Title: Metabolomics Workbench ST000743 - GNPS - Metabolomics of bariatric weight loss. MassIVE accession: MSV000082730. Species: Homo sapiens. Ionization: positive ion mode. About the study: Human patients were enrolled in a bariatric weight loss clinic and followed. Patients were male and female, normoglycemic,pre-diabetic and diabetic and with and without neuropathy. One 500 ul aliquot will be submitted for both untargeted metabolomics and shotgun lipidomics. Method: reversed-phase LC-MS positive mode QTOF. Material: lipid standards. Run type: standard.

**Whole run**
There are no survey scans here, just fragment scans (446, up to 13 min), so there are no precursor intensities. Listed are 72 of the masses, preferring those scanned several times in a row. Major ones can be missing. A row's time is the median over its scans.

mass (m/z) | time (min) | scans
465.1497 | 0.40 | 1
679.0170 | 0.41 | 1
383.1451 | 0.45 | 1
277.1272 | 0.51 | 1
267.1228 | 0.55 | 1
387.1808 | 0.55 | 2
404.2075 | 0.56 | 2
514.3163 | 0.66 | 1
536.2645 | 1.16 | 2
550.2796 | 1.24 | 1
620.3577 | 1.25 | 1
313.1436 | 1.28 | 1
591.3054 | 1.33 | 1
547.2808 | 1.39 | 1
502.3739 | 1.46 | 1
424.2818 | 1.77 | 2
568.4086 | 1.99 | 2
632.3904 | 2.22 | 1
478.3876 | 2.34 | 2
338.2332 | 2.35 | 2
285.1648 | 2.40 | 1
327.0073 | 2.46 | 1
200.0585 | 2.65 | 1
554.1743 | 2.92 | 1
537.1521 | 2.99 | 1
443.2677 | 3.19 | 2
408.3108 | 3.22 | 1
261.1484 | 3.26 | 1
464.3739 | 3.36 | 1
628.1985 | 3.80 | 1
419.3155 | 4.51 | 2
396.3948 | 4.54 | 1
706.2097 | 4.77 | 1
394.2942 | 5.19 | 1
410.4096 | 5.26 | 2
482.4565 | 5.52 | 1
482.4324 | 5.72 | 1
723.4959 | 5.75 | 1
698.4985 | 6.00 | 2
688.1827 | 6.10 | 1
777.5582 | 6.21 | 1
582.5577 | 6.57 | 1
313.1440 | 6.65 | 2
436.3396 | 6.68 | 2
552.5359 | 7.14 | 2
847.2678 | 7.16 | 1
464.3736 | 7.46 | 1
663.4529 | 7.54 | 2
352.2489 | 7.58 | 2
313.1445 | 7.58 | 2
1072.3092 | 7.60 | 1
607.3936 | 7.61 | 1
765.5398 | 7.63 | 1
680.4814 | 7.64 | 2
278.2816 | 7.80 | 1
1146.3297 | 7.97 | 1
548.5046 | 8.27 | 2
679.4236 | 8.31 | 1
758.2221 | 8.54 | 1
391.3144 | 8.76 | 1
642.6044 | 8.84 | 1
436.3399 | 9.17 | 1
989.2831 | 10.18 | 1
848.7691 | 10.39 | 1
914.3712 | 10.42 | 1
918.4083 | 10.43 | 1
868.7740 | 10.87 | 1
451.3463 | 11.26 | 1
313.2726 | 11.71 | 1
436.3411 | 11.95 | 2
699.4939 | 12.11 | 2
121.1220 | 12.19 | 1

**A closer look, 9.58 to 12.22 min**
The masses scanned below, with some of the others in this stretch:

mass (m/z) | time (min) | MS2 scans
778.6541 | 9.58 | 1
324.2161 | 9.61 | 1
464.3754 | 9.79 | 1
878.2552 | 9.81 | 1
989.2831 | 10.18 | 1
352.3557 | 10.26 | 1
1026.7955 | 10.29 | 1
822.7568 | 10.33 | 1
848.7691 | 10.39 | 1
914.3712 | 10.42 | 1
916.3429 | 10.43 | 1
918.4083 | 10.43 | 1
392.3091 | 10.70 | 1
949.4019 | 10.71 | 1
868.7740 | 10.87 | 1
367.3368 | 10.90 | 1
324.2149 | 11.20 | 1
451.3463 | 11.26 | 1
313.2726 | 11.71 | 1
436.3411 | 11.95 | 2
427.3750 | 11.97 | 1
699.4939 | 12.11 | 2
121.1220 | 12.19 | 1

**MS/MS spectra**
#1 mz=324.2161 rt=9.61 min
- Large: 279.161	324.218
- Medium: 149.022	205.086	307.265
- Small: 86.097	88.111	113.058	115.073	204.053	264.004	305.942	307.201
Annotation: Best ion formula, uncertain: C18H30NO4+. The call may need more than this one scan.

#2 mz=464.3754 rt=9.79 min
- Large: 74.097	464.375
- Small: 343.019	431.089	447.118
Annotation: Best ion formula, uncertain: C28H50NO4+. Likely class: Steroids and steroid derivatives.
Peak assignments:
- 464.375: C28H50NO4+ (precursor)
- 74.097: C4H12N+

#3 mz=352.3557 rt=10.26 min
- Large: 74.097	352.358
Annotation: Small ions: 74.097 C4H12N+. Tentative formulas, best first: C23H46NO+, score 0.59. If right, neutral C23H45NO, [M+H]+.

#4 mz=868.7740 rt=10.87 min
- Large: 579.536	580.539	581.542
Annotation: Best ion formula, uncertain: C53H103O8+. The selected precursor is its M+1 isotope peak.

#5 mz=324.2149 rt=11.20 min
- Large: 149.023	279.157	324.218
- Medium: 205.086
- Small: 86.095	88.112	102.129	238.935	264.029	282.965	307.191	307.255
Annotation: Neutral losses: C2H7N to 279.157. Small ions: 88.112 C5H14N+, 86.095 C5H12N+. Tentative formulas, best first: C18H30NO4+, score 0.31.

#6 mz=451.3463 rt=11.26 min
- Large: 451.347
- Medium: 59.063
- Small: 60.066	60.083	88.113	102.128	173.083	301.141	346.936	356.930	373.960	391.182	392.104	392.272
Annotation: Neutral losses: C3H9N to 392.272. Small ions: 102.128 C6H16N+, 88.113 C5H14N+.

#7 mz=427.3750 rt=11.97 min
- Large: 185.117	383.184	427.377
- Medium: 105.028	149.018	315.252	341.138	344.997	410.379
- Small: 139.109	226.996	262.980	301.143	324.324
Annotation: Likely formula C26H50O4 ([M+H]+, ion C26H51O4+).

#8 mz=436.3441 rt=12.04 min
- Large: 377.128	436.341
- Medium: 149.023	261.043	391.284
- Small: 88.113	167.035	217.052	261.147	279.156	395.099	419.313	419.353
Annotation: Neutral losses: C2H7N to 391.284. Small ions: 88.113 C5H14N+.

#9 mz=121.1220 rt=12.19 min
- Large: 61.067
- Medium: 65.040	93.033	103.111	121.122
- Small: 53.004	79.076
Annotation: Best ion formula, uncertain: C6H17O2+.

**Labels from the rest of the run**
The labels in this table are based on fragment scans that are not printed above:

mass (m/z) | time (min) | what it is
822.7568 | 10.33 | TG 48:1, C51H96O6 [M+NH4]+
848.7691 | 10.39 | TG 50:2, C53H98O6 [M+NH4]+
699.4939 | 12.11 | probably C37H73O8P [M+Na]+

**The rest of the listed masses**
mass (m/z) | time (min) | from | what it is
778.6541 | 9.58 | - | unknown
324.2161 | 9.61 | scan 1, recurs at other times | tentatively C18H30NO4+ (perhaps background, or a peak's tail)
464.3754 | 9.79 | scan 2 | tentatively C28H50NO4+
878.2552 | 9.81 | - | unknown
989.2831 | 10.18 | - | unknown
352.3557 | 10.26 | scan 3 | unknown
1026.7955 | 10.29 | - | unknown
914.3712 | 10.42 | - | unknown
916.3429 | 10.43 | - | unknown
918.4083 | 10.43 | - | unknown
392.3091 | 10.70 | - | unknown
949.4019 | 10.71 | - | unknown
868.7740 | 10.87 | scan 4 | perhaps an isotope peak of C53H103O8+
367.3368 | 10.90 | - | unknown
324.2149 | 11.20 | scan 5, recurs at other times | unknown (perhaps background, or a peak's tail)
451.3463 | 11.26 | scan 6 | unknown
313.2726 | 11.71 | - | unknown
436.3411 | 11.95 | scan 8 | unknown
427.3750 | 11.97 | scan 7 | probably C26H50O4 [M+H]+
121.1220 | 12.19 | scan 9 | tentatively C6H17O2+